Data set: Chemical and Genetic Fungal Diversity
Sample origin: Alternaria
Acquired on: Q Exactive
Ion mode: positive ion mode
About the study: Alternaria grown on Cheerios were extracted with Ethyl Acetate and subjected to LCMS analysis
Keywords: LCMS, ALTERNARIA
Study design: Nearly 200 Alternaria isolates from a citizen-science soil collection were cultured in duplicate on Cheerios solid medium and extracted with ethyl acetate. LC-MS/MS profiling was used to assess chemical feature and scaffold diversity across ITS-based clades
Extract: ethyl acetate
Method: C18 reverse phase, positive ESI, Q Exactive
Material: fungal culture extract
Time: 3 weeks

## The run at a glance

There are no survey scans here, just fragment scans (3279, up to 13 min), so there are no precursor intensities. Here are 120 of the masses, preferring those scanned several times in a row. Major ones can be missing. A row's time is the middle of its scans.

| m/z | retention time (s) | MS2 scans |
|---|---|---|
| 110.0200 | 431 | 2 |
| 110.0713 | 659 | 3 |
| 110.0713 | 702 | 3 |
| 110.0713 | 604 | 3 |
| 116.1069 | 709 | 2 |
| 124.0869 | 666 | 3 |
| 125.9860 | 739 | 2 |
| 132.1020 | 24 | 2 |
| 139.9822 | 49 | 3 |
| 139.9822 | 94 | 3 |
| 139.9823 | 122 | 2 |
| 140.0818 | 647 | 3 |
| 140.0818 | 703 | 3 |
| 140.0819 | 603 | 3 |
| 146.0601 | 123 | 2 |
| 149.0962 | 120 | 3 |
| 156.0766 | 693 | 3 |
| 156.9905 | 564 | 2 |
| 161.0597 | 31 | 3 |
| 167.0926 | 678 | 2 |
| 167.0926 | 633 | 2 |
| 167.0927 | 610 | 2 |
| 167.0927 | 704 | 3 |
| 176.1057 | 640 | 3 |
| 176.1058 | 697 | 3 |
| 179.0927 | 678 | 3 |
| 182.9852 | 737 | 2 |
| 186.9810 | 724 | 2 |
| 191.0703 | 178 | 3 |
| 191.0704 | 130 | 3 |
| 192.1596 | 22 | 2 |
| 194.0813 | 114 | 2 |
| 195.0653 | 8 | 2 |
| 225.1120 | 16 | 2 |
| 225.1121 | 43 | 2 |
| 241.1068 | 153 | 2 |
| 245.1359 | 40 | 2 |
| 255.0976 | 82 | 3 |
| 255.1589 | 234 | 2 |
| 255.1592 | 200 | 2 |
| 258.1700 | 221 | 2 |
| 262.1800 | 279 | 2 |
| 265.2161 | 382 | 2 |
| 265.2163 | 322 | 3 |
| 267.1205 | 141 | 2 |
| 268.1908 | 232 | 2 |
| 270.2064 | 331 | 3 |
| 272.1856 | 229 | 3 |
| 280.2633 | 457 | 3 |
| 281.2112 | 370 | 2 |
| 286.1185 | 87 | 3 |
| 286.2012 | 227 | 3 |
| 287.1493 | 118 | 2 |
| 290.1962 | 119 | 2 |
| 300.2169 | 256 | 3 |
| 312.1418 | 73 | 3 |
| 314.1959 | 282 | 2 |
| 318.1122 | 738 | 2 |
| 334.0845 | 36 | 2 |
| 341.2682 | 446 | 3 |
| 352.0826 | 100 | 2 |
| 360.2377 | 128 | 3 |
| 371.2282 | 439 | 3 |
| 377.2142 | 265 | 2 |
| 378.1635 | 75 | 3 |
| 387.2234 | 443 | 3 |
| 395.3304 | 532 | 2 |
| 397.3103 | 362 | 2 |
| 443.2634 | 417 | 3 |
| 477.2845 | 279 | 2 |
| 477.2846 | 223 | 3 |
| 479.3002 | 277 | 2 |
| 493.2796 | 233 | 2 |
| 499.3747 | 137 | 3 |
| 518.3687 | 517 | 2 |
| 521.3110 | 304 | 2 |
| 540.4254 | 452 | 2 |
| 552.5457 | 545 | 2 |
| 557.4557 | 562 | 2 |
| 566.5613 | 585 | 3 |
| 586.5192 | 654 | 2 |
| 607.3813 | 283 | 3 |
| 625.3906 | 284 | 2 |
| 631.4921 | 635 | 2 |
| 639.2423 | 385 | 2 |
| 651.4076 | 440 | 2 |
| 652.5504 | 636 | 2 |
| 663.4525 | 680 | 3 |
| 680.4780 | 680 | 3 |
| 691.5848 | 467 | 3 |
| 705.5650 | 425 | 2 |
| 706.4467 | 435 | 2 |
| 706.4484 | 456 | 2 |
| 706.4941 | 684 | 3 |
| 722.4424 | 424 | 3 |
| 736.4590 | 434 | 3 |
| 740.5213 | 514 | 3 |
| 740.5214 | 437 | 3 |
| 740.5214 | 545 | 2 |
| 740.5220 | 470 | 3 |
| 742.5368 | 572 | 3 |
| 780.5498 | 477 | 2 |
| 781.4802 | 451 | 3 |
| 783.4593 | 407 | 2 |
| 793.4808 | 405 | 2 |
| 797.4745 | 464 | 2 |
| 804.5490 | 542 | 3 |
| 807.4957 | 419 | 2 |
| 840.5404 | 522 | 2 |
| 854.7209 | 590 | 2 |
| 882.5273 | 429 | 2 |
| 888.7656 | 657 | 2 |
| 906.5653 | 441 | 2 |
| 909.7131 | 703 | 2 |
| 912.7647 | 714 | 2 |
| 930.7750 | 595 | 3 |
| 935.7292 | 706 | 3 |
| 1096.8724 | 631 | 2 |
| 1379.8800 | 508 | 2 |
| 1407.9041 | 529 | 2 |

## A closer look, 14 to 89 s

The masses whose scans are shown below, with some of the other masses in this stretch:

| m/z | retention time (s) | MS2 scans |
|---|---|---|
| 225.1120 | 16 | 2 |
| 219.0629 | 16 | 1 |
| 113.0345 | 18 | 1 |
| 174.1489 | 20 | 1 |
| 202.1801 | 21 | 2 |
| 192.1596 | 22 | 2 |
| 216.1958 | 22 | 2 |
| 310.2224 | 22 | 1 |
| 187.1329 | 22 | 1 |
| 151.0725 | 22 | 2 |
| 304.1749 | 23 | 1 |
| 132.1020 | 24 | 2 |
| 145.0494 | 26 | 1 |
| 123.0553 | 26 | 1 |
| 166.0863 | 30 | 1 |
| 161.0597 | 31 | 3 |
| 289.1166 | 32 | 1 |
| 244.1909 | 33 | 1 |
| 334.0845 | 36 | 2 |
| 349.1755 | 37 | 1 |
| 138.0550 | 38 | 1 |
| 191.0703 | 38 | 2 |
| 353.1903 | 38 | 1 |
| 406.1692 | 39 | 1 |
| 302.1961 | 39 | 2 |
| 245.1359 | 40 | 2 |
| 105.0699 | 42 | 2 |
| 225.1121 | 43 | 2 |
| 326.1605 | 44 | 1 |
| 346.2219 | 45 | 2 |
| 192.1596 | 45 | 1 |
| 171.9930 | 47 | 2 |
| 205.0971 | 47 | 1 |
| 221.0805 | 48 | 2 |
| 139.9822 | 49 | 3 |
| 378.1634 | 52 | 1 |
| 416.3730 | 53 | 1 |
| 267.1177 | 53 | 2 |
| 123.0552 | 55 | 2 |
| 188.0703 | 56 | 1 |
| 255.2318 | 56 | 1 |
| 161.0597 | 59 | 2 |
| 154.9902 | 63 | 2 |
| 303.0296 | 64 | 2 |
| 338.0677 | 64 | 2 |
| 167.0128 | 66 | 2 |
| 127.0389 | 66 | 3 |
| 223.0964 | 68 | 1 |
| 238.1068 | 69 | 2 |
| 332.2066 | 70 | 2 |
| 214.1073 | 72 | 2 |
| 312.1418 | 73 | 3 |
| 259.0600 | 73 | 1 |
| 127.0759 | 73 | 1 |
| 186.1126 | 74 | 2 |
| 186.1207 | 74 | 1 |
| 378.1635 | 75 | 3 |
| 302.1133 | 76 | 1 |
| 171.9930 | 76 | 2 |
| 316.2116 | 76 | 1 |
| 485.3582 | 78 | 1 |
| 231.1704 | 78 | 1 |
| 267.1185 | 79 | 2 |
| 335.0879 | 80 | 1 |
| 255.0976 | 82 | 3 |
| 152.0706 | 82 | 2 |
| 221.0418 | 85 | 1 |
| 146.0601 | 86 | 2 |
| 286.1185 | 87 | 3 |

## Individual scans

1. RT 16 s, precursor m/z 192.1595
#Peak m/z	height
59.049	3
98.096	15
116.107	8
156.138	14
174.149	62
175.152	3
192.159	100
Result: C9H21NO3, seen as [M+H]+. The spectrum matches Triisopropanolamine, CC(O)CN(CC(C)O)CC(C)O (MSI level 2).
Peak assignments:
- 59.049 C3H7O+
- 98.096 C6H12N+
- 116.107 C6H14NO+ (loss of C3H8O2)
- 156.138 C9H18NO+ (loss of 2 H2O)
- 174.149 C9H20NO2+ (loss of H2O)
- 192.159 precursor

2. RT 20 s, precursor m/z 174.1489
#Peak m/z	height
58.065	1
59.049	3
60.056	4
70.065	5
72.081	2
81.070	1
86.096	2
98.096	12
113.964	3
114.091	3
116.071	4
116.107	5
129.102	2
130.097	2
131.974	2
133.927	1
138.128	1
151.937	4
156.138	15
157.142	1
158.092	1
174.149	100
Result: Comes out with scan 1, and together they fit one molecule, C9H21NO3, as [M+H]+ there and [M+H-H2O]+ here. That would make the ion C9H20NO2+.
Peak assignments:
- 58.065 C3H8N+
- 59.049 C3H7O+
- 70.065 C4H8N+
- 72.081 C4H10N+
- 81.070 C6H9+
- 86.096 C5H12N+ (loss of C4H8O2)
- 98.096 C6H12N+ (loss of C3H8O2)
- 114.091 C6H12NO+ (loss of C3H8O)
- 116.071 C5H10NO2+ (loss of C4H10)
- 116.107 C6H14NO+ (loss of C3H6O)
- 138.128 C9H16N+ (loss of 2 H2O)
- 156.138 C9H18NO+ (loss of H2O)
- 174.149 precursor

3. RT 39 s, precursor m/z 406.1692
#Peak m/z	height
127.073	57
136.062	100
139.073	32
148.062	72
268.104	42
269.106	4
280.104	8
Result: Low-mass fragments fit 148.062 C6H6N5+, 136.062 C5H6N5+. Formula: undetermined. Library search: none.

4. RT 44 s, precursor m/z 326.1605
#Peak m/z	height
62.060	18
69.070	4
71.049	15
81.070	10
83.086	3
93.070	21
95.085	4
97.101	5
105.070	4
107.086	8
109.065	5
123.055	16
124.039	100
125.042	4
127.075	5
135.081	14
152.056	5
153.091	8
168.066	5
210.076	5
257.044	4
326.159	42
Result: Low-mass fragments fit 135.081 C9H11O+, 127.075 C7H11O2+, 124.039 C6H6NO2+, 123.055 C6H7N2O+, 109.065 C7H9O+, 107.086 C8H11+, 97.101 C7H13+, 93.070 C7H9+, 81.070 C6H9+, 71.049 C4H7O+, 62.060 C2H8NO+. Candidate ion formulas, none certain: C17H20N5O2+, score 0.29; C16H24NO6+, score 0.12. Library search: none.

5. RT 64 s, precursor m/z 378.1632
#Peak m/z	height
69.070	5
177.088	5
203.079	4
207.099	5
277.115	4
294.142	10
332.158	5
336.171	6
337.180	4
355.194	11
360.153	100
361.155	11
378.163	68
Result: Losses from the precursor: H2O to 360.153. Candidate ion formulas, none certain: C16H25N3NaO6+, score 0.77. If right, neutral C16H25N3O6, [M+Na]+. If C16H25N3NaO6+: assigned ions: 360.153 C16H23N3NaO5+, 332.158 C15H23N3NaO4+, 294.142 C12H21N3NaO4+, 277.115 C12H18N2NaO4+, 207.099 C10H16NaO3+, 203.079 C9H12N2NaO2+, 177.088 C9H14NaO2+, 69.070 C5H9+. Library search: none.

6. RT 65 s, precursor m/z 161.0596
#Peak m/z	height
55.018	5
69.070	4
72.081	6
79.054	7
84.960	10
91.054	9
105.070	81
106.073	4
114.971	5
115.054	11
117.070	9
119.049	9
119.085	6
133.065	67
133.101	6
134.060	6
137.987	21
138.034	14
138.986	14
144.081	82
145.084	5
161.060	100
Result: Ion formula C10H9O2+; adduct and structure open. A better scan would help confirm this. (p = 0.98).
Peak assignments:
- 55.018 C3H3O+
- 79.054 C6H7+ (loss of C4H2O2)
- 91.054 C7H7+ (loss of C3H2O2)
- 105.070 C8H9+ (loss of C2O2)
- 115.054 C9H7+ (loss of CH2O2)
- 117.070 C9H9+ (loss of CO2)
- 119.049 C8H7O+ (loss of C2H2O)
- 133.065 C9H9O+ (loss of CO)
- 161.060 precursor

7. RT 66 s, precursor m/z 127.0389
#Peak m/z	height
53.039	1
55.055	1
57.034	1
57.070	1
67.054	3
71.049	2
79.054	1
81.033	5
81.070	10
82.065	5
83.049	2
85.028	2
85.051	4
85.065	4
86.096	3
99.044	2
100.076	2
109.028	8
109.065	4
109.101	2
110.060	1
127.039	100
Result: Losses from the precursor: H2O to 109.028, CO to 99.044, C2H2O to 85.028, CH2O2 to 81.033. Low-mass fragments fit 109.028 C6H5O2+, 99.044 C5H7O2+, 85.028 C4H5O2+, 83.049 C5H7O+, 81.033 C5H5O+, 79.054 C6H7+, 71.049 C4H7O+, 67.054 C5H7+, 57.034 C3H5O+, 55.055 C4H7+, 53.039 C4H5+. Formula: undetermined. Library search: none.

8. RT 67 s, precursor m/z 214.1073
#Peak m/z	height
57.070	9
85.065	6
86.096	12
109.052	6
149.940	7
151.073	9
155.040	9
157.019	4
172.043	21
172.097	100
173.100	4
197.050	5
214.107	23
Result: Likely formula C10H15NO4 ([M+H]+, ion C10H16NO4+). (p = 0.75).
Peak assignments:
- 57.070 C4H9+
- 85.065 C5H9O+
- 86.096 C5H12N+
- 172.097 C8H14NO3+ (loss of C2H2O)
- 214.107 precursor

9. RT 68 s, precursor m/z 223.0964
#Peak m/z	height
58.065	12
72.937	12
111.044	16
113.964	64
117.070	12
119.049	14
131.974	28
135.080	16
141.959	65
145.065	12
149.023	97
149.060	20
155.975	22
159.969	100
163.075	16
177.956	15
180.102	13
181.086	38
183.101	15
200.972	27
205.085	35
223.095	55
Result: Losses from the precursor: H2O to 205.085, C2H2O to 181.086, C2H4O2 to 163.075. Low-mass fragments fit 135.080 C9H11O+, 117.070 C9H9+, 111.044 C6H7O2+, 58.065 C3H8N+. Formula: undetermined. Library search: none.

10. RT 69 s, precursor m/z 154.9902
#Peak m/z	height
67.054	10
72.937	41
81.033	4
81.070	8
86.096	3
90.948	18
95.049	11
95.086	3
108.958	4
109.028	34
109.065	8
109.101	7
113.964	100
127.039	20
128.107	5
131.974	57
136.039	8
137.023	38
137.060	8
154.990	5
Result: Probably not a sample metabolite as such: iron adduct ion, FeC4H7N2O+. (p = 0.93)

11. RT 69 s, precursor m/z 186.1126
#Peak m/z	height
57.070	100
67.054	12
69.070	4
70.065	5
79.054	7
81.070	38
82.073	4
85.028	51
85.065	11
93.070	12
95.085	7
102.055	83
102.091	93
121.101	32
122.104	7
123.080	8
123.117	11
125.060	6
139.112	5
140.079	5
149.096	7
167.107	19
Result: Likely formula C9H15NO3 ([M+H]+, ion C9H16NO3+). (p = 0.83).
Peak assignments:
- 57.070 C4H9+
- 67.054 C5H7+
- 69.070 C5H9+
- 70.065 C4H8N+
- 79.054 C6H7+
- 81.070 C6H9+
- 85.028 C4H5O2+
- 85.065 C5H9O+
- 93.070 C7H9+ (loss of C2H7NO3)
- 95.085 C7H11+ (loss of C2H5NO3)
- 102.055 C4H8NO2+ (loss of C5H8O)
- 102.091 C5H12NO+ (loss of C4H4O2)
- 123.080 C8H11O+ (loss of CH5NO2)
- 125.060 C7H9O2+ (loss of C2H7NO)
Structure candidates for C9H15NO3 [M+H]+, most likely first:
- CC(=O)CC(=O)NC(=O)CC(C)C (in silico), p=7%
- 2-methyl-N-(3-oxobutanoyl)butanamide, CCC(C)C(=O)NC(=O)CC(C)=O, p=6%
- N-(3-oxobutanoyl)pentanamide, CCCCC(=O)NC(=O)CC(C)=O, p=4%
- none of these, p=83%

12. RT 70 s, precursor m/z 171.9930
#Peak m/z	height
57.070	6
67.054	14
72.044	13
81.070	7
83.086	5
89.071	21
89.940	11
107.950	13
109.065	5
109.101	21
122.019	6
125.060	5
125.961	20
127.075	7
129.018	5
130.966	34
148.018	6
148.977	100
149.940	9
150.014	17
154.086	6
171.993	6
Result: Probably not a sample metabolite as such: iron adduct ion, FeC4H8N2O2+. A better scan would help confirm this. (p = 0.92)

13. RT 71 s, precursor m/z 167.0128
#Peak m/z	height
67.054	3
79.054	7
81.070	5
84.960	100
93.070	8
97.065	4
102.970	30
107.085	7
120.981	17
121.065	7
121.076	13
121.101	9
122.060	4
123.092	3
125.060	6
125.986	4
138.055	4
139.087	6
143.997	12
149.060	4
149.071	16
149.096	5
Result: Probably not a sample metabolite as such: calcium adduct ion, CaC5H7N2O2+. A better scan would help confirm this. (p = 0.82)

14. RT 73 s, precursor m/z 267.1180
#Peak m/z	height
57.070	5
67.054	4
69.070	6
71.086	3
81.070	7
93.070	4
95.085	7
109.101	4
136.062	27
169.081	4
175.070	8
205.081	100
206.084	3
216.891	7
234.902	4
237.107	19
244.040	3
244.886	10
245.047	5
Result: Best ion formula, uncertain: C8H16N6NaO3+. A better scan would help confirm this. (p = 0.72).
Peak assignments:
- 57.070 C4H9+
- 136.062 C5H6N5+
- 205.081 C6H10N6NaO+ (loss of C2H6O2)
- 237.107 C7H14N6NaO2+ (loss of CH2O)
Structure candidates for C8H16N6O3 [M+Na]+, most likely first:
- COCN(COC)c1nc(N)nc(NCO)n1, p=29%
- COCNc1nc(NCO)nc(NCOC)n1, p=6%
- COCNc1nc(N)nc(N(CO)COC)n1, p=3%
- none of these, p=62%

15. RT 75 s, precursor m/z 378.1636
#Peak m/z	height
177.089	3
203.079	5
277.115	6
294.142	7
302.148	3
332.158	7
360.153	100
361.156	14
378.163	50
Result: Losses from the precursor: H2O to 360.153. Candidate ion formulas, none certain: C16H25N3NaO6+, score 0.79. If right, neutral C16H25N3O6, [M+Na]+. If C16H25N3NaO6+: fragments: 360.153 C16H23N3NaO5+, 332.158 C15H23N3NaO4+, 294.142 C12H21N3NaO4+, 277.115 C12H18N2NaO4+, 203.079 C9H12N2NaO2+. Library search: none.

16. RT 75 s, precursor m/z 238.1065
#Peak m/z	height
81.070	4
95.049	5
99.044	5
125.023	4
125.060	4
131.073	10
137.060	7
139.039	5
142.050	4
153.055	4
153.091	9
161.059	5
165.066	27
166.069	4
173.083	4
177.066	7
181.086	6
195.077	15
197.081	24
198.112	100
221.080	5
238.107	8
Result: Best ion formula, uncertain: C12H16NO4+. (p = 0.64).
Peak assignments:
- 95.049 C6H7O+
- 99.044 C5H7O2+
- 125.023 C6H5O3+
- 125.060 C7H9O2+
- 131.073 C9H9N+•
- 137.060 C8H9O2+
- 139.039 C7H7O3+ (loss of C5H9NO)
- 153.055 C8H9O3+ (loss of C4H7NO)
- 153.091 C9H13O2+ (loss of C3H3NO2)
- 161.059 C10H9O2+ (loss of C2H7NO2)
- 181.086 C10H13O3+ (loss of C2H3NO)
- 197.081 C10H13O4+ (loss of C2H3N)
- 221.080 C12H13O4+ (loss of NH3)
- 238.107 precursor

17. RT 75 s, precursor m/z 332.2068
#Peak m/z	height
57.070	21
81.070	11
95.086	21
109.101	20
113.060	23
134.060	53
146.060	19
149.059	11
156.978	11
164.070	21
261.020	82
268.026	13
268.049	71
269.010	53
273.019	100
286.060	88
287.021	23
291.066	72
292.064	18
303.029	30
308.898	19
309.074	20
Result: Best ion formula, uncertain: C16H30NO6+. A better scan would help confirm this. Much of the strong signal is not assigned to this ion.

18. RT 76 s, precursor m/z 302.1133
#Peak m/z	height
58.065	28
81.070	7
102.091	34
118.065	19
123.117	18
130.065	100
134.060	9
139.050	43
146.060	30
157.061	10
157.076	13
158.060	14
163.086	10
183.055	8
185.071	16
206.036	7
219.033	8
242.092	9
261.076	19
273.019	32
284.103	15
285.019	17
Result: Likely formula C15H15N3O4 ([M+H]+, ion C15H16N3O4+). (p = 0.93).
Peak assignments:
- 58.065 C3H8N+
- 81.070 C6H9+
- 118.065 C8H8N+
- 130.065 C9H8N+
- 134.060 C8H8NO+
- 139.050 C6H7N2O2+
- 146.060 C9H8NO+
- 157.061 C6H9N2O3+
- 157.076 C10H9N2+
- 158.060 C10H8NO+
- 163.086 C9H11N2O+
- 183.055 C11H7N2O+
- 185.071 C11H9N2O+
- 242.092 C13H12N3O2+ (loss of C2H4O2)
- 284.103 C15H14N3O3+ (loss of H2O)

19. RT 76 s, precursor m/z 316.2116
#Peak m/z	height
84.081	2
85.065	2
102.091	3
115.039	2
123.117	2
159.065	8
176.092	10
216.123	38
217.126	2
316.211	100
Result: Tentatively COC(=O)CCC(=O)OCCN1C(C)(C)CC(O)CC1(C)C (C16H29NO5, [M+H]+). (p = 0.66).
Peak assignments:
- 85.065 C5H9O+
- 102.091 C5H12NO+
- 115.039 C5H7O3+
- 123.117 C9H15+
- 159.065 C7H11O4+
- 176.092 C7H14NO4+
- 216.123 C10H18NO4+
- 316.211 precursor
Structure candidates for C16H29NO5 [M+H]+, most likely first:
- COC(=O)CCC(=O)OCCN1C(C)(C)CC(O)CC1(C)C, p=66%
- C=C(CC(=O)OC)OOCCN1C(C)(C)CC(O)CC1(C)C, p=6%
- COC(=O)CCC(=O)OCCN1C(C)(C)CCC(O)C1(C)C, p=3%
- none of these, p=25%

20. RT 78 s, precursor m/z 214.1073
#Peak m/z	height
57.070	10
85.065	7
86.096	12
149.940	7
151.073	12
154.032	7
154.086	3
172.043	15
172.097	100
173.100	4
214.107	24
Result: Likely formula C10H15NO4 ([M+H]+, ion C10H16NO4+). (p = 0.76).
Peak assignments:
- 57.070 C4H9+
- 85.065 C5H9O+
- 86.096 C5H12N+
- 172.097 C8H14NO3+ (loss of C2H2O)
- 214.107 precursor

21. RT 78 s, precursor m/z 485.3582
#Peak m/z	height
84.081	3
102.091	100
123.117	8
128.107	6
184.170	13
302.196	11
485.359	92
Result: [M+H]+ of C26H48N2O6, probably CC1(C)CC(OC(=O)CCC(=O)OC2CC(C)(C)N(CCO)C(C)(C)C2)CC(C)(C)N1CCO. (p = 0.72). Likely class: Piperidines.
Peak assignments:
- 102.091 C5H12NO+
- 123.117 C9H15+
- 128.107 C7H14NO+
- 184.170 C11H22NO+ (*C1CC(C)(C)N(CCO)C(C)(C)C1)
- 302.196 C15H28NO5+ (*OC(=O)CCC(=O)OC1CC(C)(C)N(CCO)C(C)(C)C1)
- 485.359 precursor
Structure candidates for C26H48N2O6 [M+H]+, most likely first:
- CC1(C)CC(OC(=O)CCC(=O)OC2CC(C)(C)N(CCO)C(C)(C)C2)CC(C)(C)N1CCO, p=72%
- CCON1C(C)(C)CC(OC(=O)CCC(=O)OC2CC(C)(C)N(OCC)C(C)(C)C2)CC1(C)C, p=4%
- none of these, p=24%

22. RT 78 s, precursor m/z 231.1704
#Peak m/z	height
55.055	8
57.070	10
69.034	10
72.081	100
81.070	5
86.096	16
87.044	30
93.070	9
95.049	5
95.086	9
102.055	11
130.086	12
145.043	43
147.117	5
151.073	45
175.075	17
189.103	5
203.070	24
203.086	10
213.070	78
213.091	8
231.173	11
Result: Ion formula C11H23N2O3+; adduct and structure open. A better scan would help confirm this.

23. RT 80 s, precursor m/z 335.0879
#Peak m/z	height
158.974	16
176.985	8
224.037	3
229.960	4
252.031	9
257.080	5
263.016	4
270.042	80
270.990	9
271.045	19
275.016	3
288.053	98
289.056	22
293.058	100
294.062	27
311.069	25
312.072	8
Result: Probably not a sample metabolite as such: calcium adduct ion, CaC11H21NO8+. (p = 0.54)

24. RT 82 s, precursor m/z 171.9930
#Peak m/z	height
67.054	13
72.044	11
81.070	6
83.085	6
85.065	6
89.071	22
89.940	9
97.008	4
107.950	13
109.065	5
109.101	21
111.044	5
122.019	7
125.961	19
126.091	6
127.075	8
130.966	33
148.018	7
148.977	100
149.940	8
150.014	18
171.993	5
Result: Probably not a sample metabolite as such: iron adduct ion, FeC4H8N2O2+. A better scan would help confirm this. (p = 0.69)

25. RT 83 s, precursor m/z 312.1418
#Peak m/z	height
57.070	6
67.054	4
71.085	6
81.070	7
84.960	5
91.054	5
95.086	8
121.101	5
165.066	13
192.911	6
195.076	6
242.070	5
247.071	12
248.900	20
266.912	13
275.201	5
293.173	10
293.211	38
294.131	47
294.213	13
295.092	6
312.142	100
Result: Best ion formula, uncertain: C13H23NNaO6+. This ion alone may not settle the call.

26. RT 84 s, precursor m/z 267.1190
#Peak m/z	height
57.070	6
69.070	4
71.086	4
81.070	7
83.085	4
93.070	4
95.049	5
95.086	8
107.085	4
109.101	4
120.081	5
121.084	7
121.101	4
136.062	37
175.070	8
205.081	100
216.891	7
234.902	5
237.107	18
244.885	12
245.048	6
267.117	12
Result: Low-mass fragments fit 136.062 C5H6N5+, 95.086 C7H11+, 81.070 C6H9+, 57.070 C4H9+. Formula: undetermined. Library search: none.

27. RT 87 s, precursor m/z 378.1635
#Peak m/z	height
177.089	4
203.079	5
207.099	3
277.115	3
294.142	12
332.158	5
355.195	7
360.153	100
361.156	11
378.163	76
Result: Losses from the precursor: H2O to 360.153. Candidate ion formulas, none certain: C16H25N3NaO6+, score 0.27. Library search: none.

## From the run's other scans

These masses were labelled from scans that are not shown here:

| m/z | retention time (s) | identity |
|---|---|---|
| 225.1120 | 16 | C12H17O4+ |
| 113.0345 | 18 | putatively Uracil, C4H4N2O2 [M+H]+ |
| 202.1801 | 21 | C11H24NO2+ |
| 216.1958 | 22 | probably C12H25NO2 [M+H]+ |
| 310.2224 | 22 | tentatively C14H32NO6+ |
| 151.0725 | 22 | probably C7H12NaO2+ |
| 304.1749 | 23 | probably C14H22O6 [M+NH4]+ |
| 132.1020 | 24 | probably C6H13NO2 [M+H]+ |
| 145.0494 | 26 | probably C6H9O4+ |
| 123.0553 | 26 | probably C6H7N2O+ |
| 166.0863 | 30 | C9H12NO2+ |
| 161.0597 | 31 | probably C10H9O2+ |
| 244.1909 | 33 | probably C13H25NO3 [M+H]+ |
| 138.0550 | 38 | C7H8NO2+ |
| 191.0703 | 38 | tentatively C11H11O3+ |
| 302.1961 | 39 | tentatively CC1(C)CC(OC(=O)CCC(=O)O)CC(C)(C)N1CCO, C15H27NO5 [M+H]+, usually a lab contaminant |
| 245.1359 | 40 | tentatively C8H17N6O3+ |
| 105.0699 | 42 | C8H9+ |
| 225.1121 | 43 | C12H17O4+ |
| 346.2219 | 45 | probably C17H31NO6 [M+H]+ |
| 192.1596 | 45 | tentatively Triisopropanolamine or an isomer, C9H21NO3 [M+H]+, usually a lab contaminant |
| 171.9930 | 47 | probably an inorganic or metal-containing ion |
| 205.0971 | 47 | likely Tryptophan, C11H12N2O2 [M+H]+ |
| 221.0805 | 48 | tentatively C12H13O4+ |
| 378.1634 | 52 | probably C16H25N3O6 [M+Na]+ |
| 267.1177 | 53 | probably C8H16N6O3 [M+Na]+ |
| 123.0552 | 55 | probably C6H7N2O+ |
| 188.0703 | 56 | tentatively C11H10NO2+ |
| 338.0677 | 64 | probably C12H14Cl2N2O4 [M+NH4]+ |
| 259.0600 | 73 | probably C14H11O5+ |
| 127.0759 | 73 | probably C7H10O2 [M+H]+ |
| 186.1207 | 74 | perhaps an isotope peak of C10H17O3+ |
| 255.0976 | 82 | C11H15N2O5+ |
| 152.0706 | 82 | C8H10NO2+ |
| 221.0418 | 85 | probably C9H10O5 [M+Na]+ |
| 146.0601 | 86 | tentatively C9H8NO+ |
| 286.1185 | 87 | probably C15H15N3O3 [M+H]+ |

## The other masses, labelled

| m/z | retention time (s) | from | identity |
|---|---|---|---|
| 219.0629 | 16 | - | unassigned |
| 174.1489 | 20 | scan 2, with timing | probably [M+H-H2O]+ of the molecule that gives 192.1596 (putatively Triisopropanolamine), usually a lab contaminant |
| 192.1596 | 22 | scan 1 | putatively Triisopropanolamine, C9H21NO3 [M+H]+, usually a lab contaminant |
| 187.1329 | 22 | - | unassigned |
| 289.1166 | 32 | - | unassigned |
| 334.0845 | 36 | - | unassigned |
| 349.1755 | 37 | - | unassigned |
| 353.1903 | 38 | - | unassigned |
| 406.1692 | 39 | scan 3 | unassigned |
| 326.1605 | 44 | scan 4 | unassigned |
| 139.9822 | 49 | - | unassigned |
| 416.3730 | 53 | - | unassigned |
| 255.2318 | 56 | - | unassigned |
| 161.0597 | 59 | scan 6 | probably C10H9O2+ |
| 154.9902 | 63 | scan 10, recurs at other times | probably an iron adduct ion (perhaps background, or a peak's tail) |
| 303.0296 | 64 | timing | probably [M+H-H2O]+ of the molecule that gives 338.0677 (C12H14Cl2N2O4) |
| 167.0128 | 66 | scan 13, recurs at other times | probably a calcium adduct ion (perhaps background, or a peak's tail) |
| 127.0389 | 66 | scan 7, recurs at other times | unassigned (perhaps background, or a peak's tail) |
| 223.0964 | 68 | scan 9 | unassigned |
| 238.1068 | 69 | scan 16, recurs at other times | tentatively C12H16NO4+ (perhaps background, or a peak's tail) |
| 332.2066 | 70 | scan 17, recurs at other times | tentatively C16H30NO6+ (the spectrum may be mixed) (perhaps background, or a peak's tail) |
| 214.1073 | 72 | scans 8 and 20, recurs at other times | probably C10H15NO4 [M+H]+ (perhaps background, or a peak's tail) |
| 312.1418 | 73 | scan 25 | tentatively C13H23NNaO6+ |
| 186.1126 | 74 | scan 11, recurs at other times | probably C9H15NO3 [M+H]+ (perhaps background, or a peak's tail) |
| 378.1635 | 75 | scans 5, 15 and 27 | unassigned |
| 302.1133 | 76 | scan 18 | probably C15H15N3O4 [M+H]+ |
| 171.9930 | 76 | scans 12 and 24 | probably an iron adduct ion |
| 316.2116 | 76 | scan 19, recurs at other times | tentatively COC(=O)CCC(=O)OCCN1C(C)(C)CC(O)CC1(C)C, C16H29NO5 [M+H]+, usually a lab contaminant (perhaps background, or a peak's tail) |
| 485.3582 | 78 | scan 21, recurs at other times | likely CC1(C)CC(OC(=O)CCC(=O)OC2CC(C)(C)N(CCO)C(C)(C)C2)CC(C)(C)N1CCO, C26H48N2O6 [M+H]+, usually a lab contaminant (perhaps background, or a peak's tail) |
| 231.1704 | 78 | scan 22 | probably C11H23N2O3+ |
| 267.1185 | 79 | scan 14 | tentatively C8H16N6NaO3+ |
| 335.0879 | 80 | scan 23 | probably a calcium adduct ion |

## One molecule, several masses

- At 22 s, 2 masses probably come from one molecule, putatively Triisopropanolamine (C9H21NO3), usually a lab contaminant: 192.1596 [M+H]+ and 174.1489 [M+H-H2O]+.
- At 64 s, 2 masses probably come from one molecule, C12H14Cl2N2O4: 338.0677 [M+NH4]+ and 303.0296 [M+H-H2O]+.